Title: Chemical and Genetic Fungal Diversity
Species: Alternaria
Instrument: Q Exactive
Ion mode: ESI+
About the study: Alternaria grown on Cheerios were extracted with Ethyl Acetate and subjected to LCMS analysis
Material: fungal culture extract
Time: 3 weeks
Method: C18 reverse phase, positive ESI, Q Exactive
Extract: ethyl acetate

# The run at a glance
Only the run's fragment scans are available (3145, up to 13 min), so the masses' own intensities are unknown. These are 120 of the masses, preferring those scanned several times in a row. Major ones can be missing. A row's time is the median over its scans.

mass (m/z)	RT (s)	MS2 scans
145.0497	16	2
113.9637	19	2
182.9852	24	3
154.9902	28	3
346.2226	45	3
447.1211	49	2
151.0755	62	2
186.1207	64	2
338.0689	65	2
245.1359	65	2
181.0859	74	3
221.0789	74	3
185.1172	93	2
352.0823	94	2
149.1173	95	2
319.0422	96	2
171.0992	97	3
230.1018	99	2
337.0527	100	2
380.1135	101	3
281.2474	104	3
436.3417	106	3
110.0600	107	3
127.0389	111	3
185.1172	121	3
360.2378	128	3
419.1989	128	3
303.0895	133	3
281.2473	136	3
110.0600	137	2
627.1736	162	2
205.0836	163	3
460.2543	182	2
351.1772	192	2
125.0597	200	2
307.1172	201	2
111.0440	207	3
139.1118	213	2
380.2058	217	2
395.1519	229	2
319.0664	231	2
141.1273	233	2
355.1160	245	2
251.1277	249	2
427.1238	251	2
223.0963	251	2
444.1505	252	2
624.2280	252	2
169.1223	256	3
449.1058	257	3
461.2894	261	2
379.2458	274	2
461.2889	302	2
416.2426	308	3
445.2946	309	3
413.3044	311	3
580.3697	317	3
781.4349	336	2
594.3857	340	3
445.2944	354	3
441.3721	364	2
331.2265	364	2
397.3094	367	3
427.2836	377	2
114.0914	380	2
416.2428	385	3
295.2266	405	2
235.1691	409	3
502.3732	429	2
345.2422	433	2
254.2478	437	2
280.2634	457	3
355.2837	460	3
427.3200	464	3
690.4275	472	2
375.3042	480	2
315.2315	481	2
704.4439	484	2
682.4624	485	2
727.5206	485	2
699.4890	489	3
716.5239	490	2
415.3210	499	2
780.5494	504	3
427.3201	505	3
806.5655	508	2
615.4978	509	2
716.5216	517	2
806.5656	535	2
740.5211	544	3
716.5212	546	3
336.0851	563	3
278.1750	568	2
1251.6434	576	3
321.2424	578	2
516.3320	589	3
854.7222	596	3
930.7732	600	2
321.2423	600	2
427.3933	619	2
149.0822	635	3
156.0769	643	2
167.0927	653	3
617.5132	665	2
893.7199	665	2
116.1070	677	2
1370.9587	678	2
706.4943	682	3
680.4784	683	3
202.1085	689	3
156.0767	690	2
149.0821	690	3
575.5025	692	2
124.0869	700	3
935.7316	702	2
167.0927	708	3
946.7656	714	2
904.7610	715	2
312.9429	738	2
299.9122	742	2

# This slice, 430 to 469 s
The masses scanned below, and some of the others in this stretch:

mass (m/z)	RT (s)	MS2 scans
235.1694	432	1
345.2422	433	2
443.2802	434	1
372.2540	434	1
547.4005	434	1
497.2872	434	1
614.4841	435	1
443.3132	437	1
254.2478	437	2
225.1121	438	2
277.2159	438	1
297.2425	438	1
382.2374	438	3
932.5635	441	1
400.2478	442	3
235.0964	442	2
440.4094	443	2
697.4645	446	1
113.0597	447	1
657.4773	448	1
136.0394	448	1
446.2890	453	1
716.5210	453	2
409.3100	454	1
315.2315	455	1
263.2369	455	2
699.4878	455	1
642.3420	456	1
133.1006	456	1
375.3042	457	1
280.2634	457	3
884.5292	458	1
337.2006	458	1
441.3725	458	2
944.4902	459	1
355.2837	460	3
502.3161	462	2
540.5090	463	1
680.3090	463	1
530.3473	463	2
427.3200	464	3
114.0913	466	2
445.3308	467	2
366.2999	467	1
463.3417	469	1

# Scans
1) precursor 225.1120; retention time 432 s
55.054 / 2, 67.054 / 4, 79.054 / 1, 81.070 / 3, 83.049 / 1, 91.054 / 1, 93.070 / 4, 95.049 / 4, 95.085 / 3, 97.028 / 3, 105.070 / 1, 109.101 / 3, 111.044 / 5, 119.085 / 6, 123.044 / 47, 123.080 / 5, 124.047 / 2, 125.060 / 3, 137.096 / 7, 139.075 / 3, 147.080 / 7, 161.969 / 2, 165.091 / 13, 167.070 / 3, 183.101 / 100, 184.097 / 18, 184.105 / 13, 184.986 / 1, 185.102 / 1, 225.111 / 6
Likely formula C12H16O4 ([M+H]+, ion C12H17O4+).
Annotated peaks:
- 225.111 = C12H17O4+ (precursor)
- 183.101 = C10H15O3+
- 165.091 = C10H13O2+
- 147.080 = C10H11O+
- 137.096 = C9H13O+
- 123.080 = C8H11O+
- 123.044 = C7H7O2+
- 119.085 = C9H11+
- 111.044 = C6H7O2+
- 95.049 = C6H7O+
- 93.070 = C7H9+

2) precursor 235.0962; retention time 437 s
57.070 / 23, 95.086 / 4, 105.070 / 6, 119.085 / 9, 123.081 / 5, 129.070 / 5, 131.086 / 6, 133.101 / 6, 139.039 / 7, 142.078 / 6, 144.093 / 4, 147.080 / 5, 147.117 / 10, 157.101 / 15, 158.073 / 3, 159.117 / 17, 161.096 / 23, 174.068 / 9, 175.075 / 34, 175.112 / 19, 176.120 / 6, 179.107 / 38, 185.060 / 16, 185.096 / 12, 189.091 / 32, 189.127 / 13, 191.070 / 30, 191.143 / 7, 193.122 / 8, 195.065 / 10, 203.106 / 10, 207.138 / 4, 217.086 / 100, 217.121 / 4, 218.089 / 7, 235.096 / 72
The ion is C13H15O4+.
Annotated peaks:
- 235.096 = C13H15O4+ (precursor)
- 217.086 = C13H13O3+
- 195.065 = C10H11O4+
- 191.070 = C11H11O3+
- 189.091 = C12H13O2+
- 185.060 = C12H9O2+
- 179.107 = C11H15O2+
- 175.075 = C11H11O2+
- 161.096 = C11H13O+
- 157.101 = C12H13+
- 147.117 = C11H15+
- 147.080 = C10H11O+
- 139.039 = C7H7O3+
- 133.101 = C10H13+
- 131.086 = C10H11+
- 129.070 = C10H9+
- 123.081 = C8H11O+
- 119.085 = C9H11+
- 105.070 = C8H9+
- 95.086 = C7H11+
- 57.070 = C4H9+

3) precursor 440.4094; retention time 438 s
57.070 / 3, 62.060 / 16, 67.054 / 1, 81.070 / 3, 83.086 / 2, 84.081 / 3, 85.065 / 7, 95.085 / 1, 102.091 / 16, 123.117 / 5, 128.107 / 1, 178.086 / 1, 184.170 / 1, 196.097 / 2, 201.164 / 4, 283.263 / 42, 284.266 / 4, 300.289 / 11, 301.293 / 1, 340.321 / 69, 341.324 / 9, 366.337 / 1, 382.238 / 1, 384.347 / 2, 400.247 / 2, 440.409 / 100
Likely formula C27H53NO3 ([M+H]+, ion C27H54NO3+). Likely class: Fatty Acyls.
Annotated peaks:
- 440.409 = C27H54NO3+ (precursor)
- 340.321 = C21H42NO2+
- 300.289 = C18H38NO2+
- 283.263 = C18H35O2+
- 201.164 = C15H21+
- 123.117 = C9H15+
- 102.091 = C5H12NO+
- 85.065 = C5H9O+
- 84.081 = C5H10N+
- 81.070 = C6H9+
- 62.060 = C2H8NO+
- 57.070 = C4H9+
Possible structures for C27H53NO3 [M+H]+ (probability):
- CCCCCCCCCCCCCCCC(=O)OCCN1C(C)(C)CC(O)CC1(C)C (in silico): 0.20
- not listed: 0.80

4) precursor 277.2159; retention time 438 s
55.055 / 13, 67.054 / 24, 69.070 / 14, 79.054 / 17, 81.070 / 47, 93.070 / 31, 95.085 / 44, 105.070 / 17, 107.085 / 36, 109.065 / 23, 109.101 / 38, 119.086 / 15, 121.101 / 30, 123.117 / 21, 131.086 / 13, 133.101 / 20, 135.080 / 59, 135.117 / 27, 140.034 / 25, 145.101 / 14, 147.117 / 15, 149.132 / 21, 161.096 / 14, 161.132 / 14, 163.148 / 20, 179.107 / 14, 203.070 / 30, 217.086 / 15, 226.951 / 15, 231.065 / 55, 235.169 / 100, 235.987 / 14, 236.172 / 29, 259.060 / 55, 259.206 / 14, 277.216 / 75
The ion is C18H29O2+.
Annotated peaks:
- 277.216 = C18H29O2+ (precursor)
- 259.206 = C18H27O+
- 235.169 = C15H23O2+
- 179.107 = C11H15O2+
- 163.148 = C12H19+
- 161.132 = C12H17+
- 161.096 = C11H13O+
- 149.132 = C11H17+
- 147.117 = C11H15+
- 145.101 = C11H13+
- 135.117 = C10H15+
- 135.080 = C9H11O+
- 133.101 = C10H13+
- 131.086 = C10H11+
- 123.117 = C9H15+
- 121.101 = C9H13+
- 119.086 = C9H11+
- 109.101 = C8H13+
- 109.065 = C7H9O+
- 107.085 = C8H11+
- 105.070 = C8H9+
- 95.085 = C7H11+
- 93.070 = C7H9+
- 81.070 = C6H9+
- 79.054 = C6H7+
- 69.070 = C5H9+
- 67.054 = C5H7+
- 55.055 = C4H7+

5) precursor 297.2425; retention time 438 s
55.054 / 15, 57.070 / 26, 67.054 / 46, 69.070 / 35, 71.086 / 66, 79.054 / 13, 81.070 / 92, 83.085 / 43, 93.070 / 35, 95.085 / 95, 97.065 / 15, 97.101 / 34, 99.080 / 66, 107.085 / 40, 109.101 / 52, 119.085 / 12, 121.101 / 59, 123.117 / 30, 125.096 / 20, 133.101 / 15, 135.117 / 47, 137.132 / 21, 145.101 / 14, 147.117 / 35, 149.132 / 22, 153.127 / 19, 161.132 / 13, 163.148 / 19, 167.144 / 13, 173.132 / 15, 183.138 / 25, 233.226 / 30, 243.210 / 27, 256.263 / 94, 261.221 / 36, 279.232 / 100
The ion is C18H33O3+.
Annotated peaks:
- 279.232 = C18H31O2+
- 261.221 = C18H29O+
- 243.210 = C18H27+
- 233.226 = C17H29+
- 183.138 = C11H19O2+
- 167.144 = C11H19O+
- 163.148 = C12H19+
- 161.132 = C12H17+
- 153.127 = C10H17O+
- 149.132 = C11H17+
- 147.117 = C11H15+
- 145.101 = C11H13+
- 137.132 = C10H17+
- 135.117 = C10H15+
- 133.101 = C10H13+
- 125.096 = C8H13O+
- 123.117 = C9H15+
- 121.101 = C9H13+
- 119.085 = C9H11+
- 109.101 = C8H13+
- 107.085 = C8H11+
- 99.080 = C6H11O+
- 97.101 = C7H13+
- 97.065 = C6H9O+
- 95.085 = C7H11+
- 93.070 = C7H9+
- 83.085 = C6H11+
- 81.070 = C6H9+
- 79.054 = C6H7+
- 71.086 = C5H11+
- 69.070 = C5H9+
- 67.054 = C5H7+
- 57.070 = C4H9+
- 55.054 = C4H7+

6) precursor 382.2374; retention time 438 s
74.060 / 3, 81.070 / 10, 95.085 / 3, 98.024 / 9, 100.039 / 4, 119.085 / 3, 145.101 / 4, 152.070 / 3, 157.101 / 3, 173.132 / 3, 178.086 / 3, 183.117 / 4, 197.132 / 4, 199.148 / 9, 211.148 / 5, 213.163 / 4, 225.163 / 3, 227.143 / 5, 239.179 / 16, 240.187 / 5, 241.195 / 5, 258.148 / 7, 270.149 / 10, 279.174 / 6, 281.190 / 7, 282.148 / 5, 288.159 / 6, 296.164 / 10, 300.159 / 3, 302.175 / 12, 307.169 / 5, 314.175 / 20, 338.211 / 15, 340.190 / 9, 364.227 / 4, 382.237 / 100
The ion is C24H32NO3+.
Annotated peaks:
- 382.237 = C24H32NO3+ (precursor)
- 364.227 = C24H30NO2+
- 340.190 = C21H26NO3+
- 338.211 = C22H28NO2+
- 314.175 = C19H24NO3+
- 307.169 = C21H23O2+
- 302.175 = C18H24NO3+
- 300.159 = C18H22NO3+
- 296.164 = C19H22NO2+
- 288.159 = C17H22NO3+
- 282.148 = C18H20NO2+
- 281.190 = C20H25O+
- 279.174 = C20H23O+
- 270.149 = C17H20NO2+
- 258.148 = C16H20NO2+
- 241.195 = C18H25+
- 240.187 = C18H24+•
- 239.179 = C18H23+
- 227.143 = C16H19O+
- 225.163 = C17H21+
- 213.163 = C16H21+
- 211.148 = C16H19+
- 199.148 = C15H19+
- 197.132 = C15H17+
- 183.117 = C14H15+
- 178.086 = C10H12NO2+
- 173.132 = C13H17+
- 157.101 = C12H13+
- 152.070 = C8H10NO2+
- 145.101 = C11H13+
- 119.085 = C9H11+
- 100.039 = C4H6NO2+
- 98.024 = C4H4NO2+
- 95.085 = C7H11+
- 81.070 = C6H9+
- 74.060 = C3H8NO+

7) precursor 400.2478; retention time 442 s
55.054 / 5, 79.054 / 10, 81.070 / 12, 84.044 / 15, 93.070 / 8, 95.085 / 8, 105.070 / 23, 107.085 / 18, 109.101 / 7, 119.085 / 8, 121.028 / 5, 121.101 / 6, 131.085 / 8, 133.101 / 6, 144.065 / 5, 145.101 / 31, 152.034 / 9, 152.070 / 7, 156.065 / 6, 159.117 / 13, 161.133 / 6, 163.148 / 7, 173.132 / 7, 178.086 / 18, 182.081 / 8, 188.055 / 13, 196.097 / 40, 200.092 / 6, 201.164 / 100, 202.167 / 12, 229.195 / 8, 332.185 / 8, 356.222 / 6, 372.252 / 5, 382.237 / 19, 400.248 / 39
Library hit: Altersetin; C24H33NO4; [M+H]+; CC=CC=CC1C=CC2CC(C)CCC2C1(C)C(O)=C1C(=O)C(C(C)O)N=C1O. Ambiguous: CC=CC=CC1C=CC2CC(C)CCC2C1(C)C(=O)c1c(O)[nH]c(C(C)O)c1O fits too. Class: Pyrrolines.
Annotated peaks:
- 400.248 = C24H34NO4+ (precursor)
- 382.237 = C24H32NO3+
- 332.185 = C19H26NO4+
- 201.164 = C15H21+
- 196.097 = C10H14NO3+
- 182.081 = C9H12NO3+
- 178.086 = C10H12NO2+
- 173.132 = C13H17+
- 163.148 = C12H19+
- 161.133 = C12H17+
- 159.117 = C12H15+
- 156.065 = C7H10NO3+
- 152.070 = C8H10NO2+
- 152.034 = C7H6NO3+
- 145.101 = C11H13+
- 133.101 = C10H13+
- 131.085 = C10H11+
- 121.101 = C9H13+
- 121.028 = C7H5O2+
- 119.085 = C9H11+
- 109.101 = C8H13+
- 107.085 = C8H11+
- 105.070 = C8H9+
- 95.085 = C7H11+
- 93.070 = C7H9+
- 84.044 = C4H6NO+
- 81.070 = C6H9+
- 79.054 = C6H7+

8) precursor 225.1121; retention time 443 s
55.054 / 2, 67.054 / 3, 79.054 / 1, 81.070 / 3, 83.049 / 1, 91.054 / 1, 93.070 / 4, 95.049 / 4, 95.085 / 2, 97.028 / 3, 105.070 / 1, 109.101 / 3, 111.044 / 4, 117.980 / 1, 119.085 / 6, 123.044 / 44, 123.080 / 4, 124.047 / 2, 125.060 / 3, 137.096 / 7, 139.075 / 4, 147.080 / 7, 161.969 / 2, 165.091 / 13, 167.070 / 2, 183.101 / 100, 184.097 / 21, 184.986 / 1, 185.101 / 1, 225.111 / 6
Likely formula C12H16O4 ([M+H]+, ion C12H17O4+).
Annotated peaks:
- 225.111 = C12H17O4+ (precursor)
- 183.101 = C10H15O3+
- 165.091 = C10H13O2+
- 147.080 = C10H11O+
- 137.096 = C9H13O+
- 123.080 = C8H11O+
- 123.044 = C7H7O2+
- 119.085 = C9H11+
- 111.044 = C6H7O2+
- 95.049 = C6H7O+

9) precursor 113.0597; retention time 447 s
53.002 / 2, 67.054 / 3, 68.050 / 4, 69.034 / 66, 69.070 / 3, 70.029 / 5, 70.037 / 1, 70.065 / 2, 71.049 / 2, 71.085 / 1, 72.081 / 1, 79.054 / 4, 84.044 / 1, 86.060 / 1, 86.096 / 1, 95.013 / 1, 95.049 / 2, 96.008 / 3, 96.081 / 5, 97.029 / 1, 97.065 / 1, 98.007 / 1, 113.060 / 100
The ion is C6H9O2+. May be an in-source fragment.
Annotated peaks:
- 113.060 = C6H9O2+ (precursor)
- 69.070 = C5H9+
- 69.034 = C4H5O+

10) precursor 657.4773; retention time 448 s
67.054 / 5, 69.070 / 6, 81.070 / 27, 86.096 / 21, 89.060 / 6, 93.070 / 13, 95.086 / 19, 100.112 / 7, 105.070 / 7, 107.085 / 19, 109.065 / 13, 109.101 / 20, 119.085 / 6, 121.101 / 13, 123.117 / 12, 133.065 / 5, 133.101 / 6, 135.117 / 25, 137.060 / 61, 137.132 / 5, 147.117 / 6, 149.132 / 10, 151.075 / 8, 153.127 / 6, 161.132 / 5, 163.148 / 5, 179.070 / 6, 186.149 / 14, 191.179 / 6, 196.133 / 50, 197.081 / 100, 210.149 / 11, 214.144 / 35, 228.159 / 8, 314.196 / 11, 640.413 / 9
Low-mass fragments fit 163.148 C12H19+, 161.132 C12H17+, 153.127 C10H17O+, 149.132 C11H17+, 147.117 C11H15+, 137.132 C10H17+, 135.117 C10H15+, 133.101 C10H13+, 123.117 C9H15+, 121.101 C9H13+, 119.085 C9H11+, 109.101 C8H13+, 109.065 C7H9O+, 107.085 C8H11+, 105.070 C8H9+, 100.112 C6H14N+, 95.086 C7H11+, 93.070 C7H9+, 89.060 C4H9O2+, 86.096 C5H12N+, 81.070 C6H9+, 69.070 C5H9+, 67.054 C5H7+. Possible markers: 86.096 (leucine or isoleucine immonium).

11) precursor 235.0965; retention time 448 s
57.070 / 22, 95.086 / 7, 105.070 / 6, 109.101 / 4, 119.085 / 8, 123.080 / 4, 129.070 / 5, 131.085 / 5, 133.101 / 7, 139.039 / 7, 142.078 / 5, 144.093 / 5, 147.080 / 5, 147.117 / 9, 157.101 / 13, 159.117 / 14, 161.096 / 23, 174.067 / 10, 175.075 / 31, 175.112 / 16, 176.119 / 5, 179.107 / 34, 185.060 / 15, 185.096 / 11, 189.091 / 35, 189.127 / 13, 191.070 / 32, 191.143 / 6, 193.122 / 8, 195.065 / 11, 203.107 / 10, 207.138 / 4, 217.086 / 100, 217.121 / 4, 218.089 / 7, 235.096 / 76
The ion is C13H15O4+.
Annotated peaks:
- 235.096 = C13H15O4+ (precursor)
- 217.086 = C13H13O3+
- 195.065 = C10H11O4+
- 191.070 = C11H11O3+
- 189.091 = C12H13O2+
- 185.060 = C12H9O2+
- 179.107 = C11H15O2+
- 175.075 = C11H11O2+
- 174.067 = C11H10O2+•
- 161.096 = C11H13O+
- 157.101 = C12H13+
- 147.117 = C11H15+
- 147.080 = C10H11O+
- 139.039 = C7H7O3+
- 133.101 = C10H13+
- 131.085 = C10H11+
- 129.070 = C10H9+
- 123.080 = C8H11O+
- 119.085 = C9H11+
- 105.070 = C8H9+
- 95.086 = C7H11+
- 57.070 = C4H9+

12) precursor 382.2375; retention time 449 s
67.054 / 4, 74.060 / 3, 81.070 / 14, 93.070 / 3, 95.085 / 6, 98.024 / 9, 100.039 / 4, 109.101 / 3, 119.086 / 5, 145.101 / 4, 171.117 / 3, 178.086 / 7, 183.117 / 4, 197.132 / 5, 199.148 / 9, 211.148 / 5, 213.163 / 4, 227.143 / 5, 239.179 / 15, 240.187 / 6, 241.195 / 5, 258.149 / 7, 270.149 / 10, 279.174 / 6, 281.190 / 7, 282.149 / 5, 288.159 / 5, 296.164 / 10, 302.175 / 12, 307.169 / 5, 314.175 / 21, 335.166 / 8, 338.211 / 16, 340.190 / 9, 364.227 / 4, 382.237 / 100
The ion is C24H32NO3+.
Annotated peaks:
- 382.237 = C24H32NO3+ (precursor)
- 364.227 = C24H30NO2+
- 340.190 = C21H26NO3+
- 338.211 = C22H28NO2+
- 314.175 = C19H24NO3+
- 307.169 = C21H23O2+
- 302.175 = C18H24NO3+
- 296.164 = C19H22NO2+
- 288.159 = C17H22NO3+
- 282.149 = C18H20NO2+
- 281.190 = C20H25O+
- 279.174 = C20H23O+
- 270.149 = C17H20NO2+
- 258.149 = C16H20NO2+
- 241.195 = C18H25+
- 240.187 = C18H24+•
- 239.179 = C18H23+
- 227.143 = C16H19O+
- 213.163 = C16H21+
- 211.148 = C16H19+
- 199.148 = C15H19+
- 197.132 = C15H17+
- 183.117 = C14H15+
- 178.086 = C10H12NO2+
- 171.117 = C13H15+
- 145.101 = C11H13+
- 119.086 = C9H11+
- 109.101 = C8H13+
- 100.039 = C4H6NO2+
- 98.024 = C4H4NO2+
- 95.085 = C7H11+
- 93.070 = C7H9+
- 81.070 = C6H9+
- 74.060 = C3H8NO+
- 67.054 = C5H7+

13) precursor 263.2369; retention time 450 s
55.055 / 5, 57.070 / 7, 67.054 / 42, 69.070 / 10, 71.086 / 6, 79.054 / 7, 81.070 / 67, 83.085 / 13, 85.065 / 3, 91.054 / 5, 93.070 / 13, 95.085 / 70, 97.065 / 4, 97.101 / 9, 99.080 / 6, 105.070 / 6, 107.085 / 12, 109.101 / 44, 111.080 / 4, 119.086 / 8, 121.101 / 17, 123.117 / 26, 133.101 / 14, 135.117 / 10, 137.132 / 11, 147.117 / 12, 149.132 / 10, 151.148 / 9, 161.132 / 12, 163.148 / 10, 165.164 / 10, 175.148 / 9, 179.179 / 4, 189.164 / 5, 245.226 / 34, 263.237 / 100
The ion is C18H31O+. Likely class: Fatty Acyls.
Annotated peaks:
- 263.237 = C18H31O+ (precursor)
- 245.226 = C18H29+
- 189.164 = C14H21+
- 179.179 = C13H23+
- 175.148 = C13H19+
- 165.164 = C12H21+
- 163.148 = C12H19+
- 161.132 = C12H17+
- 151.148 = C11H19+
- 149.132 = C11H17+
- 147.117 = C11H15+
- 137.132 = C10H17+
- 135.117 = C10H15+
- 133.101 = C10H13+
- 123.117 = C9H15+
- 121.101 = C9H13+
- 119.086 = C9H11+
- 111.080 = C7H11O+
- 109.101 = C8H13+
- 107.085 = C8H11+
- 105.070 = C8H9+
- 99.080 = C6H11O+
- 97.101 = C7H13+
- 97.065 = C6H9O+
- 95.085 = C7H11+
- 93.070 = C7H9+
- 91.054 = C7H7+
- 85.065 = C5H9O+
- 83.085 = C6H11+
- 81.070 = C6H9+
- 79.054 = C6H7+
- 71.086 = C5H11+
- 69.070 = C5H9+
- 67.054 = C5H7+
- 57.070 = C4H9+
- 55.055 = C4H7+

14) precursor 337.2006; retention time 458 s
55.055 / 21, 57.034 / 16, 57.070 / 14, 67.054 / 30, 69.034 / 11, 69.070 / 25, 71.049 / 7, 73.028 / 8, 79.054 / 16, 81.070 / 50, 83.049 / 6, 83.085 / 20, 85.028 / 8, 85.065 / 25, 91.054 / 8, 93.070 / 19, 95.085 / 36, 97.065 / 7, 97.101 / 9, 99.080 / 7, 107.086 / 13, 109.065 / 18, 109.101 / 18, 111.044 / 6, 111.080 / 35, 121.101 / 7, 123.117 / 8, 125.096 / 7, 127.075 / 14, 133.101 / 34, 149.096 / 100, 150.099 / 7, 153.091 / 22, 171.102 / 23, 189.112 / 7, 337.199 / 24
Likely formula C19H28O5 ([M+H]+, ion C19H29O5+).
Annotated peaks:
- 337.199 = C19H29O5+ (precursor)
- 189.112 = C9H17O4+
- 171.102 = C9H15O3+
- 153.091 = C9H13O2+
- 149.096 = C10H13O+
- 133.101 = C10H13+
- 127.075 = C7H11O2+
- 125.096 = C8H13O+
- 123.117 = C9H15+
- 121.101 = C9H13+
- 111.080 = C7H11O+
- 111.044 = C6H7O2+
- 109.101 = C8H13+
- 109.065 = C7H9O+
- 107.086 = C8H11+
- 99.080 = C6H11O+
- 97.101 = C7H13+
- 97.065 = C6H9O+
- 95.085 = C7H11+
- 93.070 = C7H9+
- 91.054 = C7H7+
- 85.065 = C5H9O+
- 85.028 = C4H5O2+
- 83.085 = C6H11+
- 83.049 = C5H7O+
- 81.070 = C6H9+
- 79.054 = C6H7+
- 73.028 = C3H5O2+
- 71.049 = C4H7O+
- 69.070 = C5H9+
- 69.034 = C4H5O+
- 67.054 = C5H7+
- 57.070 = C4H9+
- 57.034 = C3H5O+
- 55.055 = C4H7+

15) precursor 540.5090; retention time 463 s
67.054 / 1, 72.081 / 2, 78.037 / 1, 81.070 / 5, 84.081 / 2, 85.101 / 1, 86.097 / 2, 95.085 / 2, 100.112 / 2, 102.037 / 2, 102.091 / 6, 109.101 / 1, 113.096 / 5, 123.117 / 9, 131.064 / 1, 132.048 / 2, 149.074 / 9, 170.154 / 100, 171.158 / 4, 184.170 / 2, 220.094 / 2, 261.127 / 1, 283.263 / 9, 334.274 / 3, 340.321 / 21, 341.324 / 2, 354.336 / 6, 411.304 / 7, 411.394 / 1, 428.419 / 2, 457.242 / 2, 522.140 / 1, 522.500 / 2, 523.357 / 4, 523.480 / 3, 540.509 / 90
Level 4: C32H65N3O3 | [M+H]+.
Annotated peaks:
- 540.509 = C32H66N3O3+ (precursor)
- 354.336 = C22H44NO2+
- 340.321 = C21H42NO2+
- 283.263 = C18H35O2+
- 170.154 = C10H20NO+
- 123.117 = C9H15+
- 113.096 = C7H13O+
- 102.091 = C5H12NO+
- 81.070 = C6H9+

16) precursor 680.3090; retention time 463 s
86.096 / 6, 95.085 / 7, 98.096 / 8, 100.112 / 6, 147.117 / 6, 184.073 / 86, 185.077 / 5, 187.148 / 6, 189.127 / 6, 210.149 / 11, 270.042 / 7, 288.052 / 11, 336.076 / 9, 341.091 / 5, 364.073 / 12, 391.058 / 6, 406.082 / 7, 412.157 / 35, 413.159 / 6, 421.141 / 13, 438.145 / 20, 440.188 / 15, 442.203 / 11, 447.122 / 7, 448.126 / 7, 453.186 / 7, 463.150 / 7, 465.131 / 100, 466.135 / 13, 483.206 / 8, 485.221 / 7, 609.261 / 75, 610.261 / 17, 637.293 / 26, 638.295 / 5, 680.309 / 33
Level 4: C36H38FN9O4 | [M+H]+.
Annotated peaks:
- 680.309 = C36H39FN9O4+ (precursor)
- 609.261 = C34H34FN6O4+
- 465.131 = C25H17N6O4+
- 447.122 = C22H16FN6O4+
- 210.149 = C12H20NO2+
- 189.127 = C13H17O+
- 187.148 = C14H19+
- 147.117 = C11H15+
- 100.112 = C6H14N+
- 98.096 = C6H12N+
- 95.085 = C7H11+
- 86.096 = C5H12N+

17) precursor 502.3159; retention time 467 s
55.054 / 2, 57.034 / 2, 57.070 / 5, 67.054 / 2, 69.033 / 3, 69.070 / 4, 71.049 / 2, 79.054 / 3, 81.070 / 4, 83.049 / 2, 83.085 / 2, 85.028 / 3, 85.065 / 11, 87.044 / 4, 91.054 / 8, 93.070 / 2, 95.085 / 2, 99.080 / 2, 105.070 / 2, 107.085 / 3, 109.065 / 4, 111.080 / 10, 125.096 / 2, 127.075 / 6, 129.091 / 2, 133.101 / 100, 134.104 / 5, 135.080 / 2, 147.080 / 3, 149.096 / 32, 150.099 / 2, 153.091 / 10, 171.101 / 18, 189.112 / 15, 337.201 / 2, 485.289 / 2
Level 3: C29H40O6 | [M+NH4]+ | CCCc1ccc(C2OC(C(O)CO)C3OC(c4ccc(CCC)cc4)OC(CCC)C3O2)cc1 or isomer. Class: Benzenoids > Benzene and substituted derivatives.
Annotated peaks:
- 485.289 = C29H41O6+
- 189.112 = C9H17O4+
- 171.101 = C9H15O3+
- 153.091 = C9H13O2+
- 149.096 = C10H13O+
- 147.080 = C10H11O+
- 133.101 = C10H13+
- 109.065 = C7H9O+
- 105.070 = C8H9+
- 91.054 = C7H7+
- 85.065 = C5H9O+
- 79.054 = C6H7+

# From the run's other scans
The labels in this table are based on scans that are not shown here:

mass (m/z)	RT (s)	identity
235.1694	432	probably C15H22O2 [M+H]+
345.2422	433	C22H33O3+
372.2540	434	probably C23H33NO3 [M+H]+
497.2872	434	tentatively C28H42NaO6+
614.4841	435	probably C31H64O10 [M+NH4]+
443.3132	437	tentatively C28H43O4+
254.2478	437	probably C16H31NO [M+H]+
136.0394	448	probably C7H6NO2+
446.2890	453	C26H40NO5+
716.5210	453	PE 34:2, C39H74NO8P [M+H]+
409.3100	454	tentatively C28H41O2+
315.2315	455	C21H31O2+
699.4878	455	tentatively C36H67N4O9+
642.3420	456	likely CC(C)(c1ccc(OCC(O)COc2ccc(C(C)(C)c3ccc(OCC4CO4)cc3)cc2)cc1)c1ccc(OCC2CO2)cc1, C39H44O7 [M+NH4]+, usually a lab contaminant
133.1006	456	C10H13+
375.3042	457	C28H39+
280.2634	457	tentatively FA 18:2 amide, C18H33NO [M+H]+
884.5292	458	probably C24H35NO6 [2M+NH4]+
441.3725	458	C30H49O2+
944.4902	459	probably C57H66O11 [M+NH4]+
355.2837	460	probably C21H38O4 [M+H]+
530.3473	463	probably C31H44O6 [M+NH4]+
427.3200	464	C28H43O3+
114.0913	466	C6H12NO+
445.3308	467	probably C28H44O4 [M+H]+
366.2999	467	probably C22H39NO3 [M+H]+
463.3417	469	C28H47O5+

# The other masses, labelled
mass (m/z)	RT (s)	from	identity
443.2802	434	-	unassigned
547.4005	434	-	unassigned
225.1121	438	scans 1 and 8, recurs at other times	probably C12H16O4 [M+H]+ (perhaps background, or a peak's tail)
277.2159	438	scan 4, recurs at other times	C18H29O2+ (perhaps background, or a peak's tail)
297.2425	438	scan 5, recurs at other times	C18H33O3+ (perhaps background, or a peak's tail)
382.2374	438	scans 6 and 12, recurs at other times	C24H32NO3+ (perhaps background, or a peak's tail)
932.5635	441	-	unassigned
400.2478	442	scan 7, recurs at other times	putatively Altersetin or an isomer, C24H33NO4 [M+H]+ (perhaps background, or a peak's tail)
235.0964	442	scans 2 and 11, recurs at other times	C13H15O4+ (perhaps background, or a peak's tail)
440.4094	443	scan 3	probably C27H53NO3 [M+H]+
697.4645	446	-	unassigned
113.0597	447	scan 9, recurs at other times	C6H9O2+ (perhaps background, or a peak's tail)
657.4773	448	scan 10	unassigned
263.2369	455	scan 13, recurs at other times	C18H31O+ (perhaps background, or a peak's tail)
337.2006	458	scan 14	probably C19H28O5 [M+H]+
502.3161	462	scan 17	tentatively CCCc1ccc(C2OC(C(O)CO)C3OC(c4ccc(CCC)cc4)OC(CCC)C3O2)cc1 or an isomer, C29H40O6 [M+NH4]+
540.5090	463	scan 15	probably C32H65N3O3 [M+H]+
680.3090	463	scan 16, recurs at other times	probably C36H38FN9O4 [M+H]+ (perhaps background, or a peak's tail)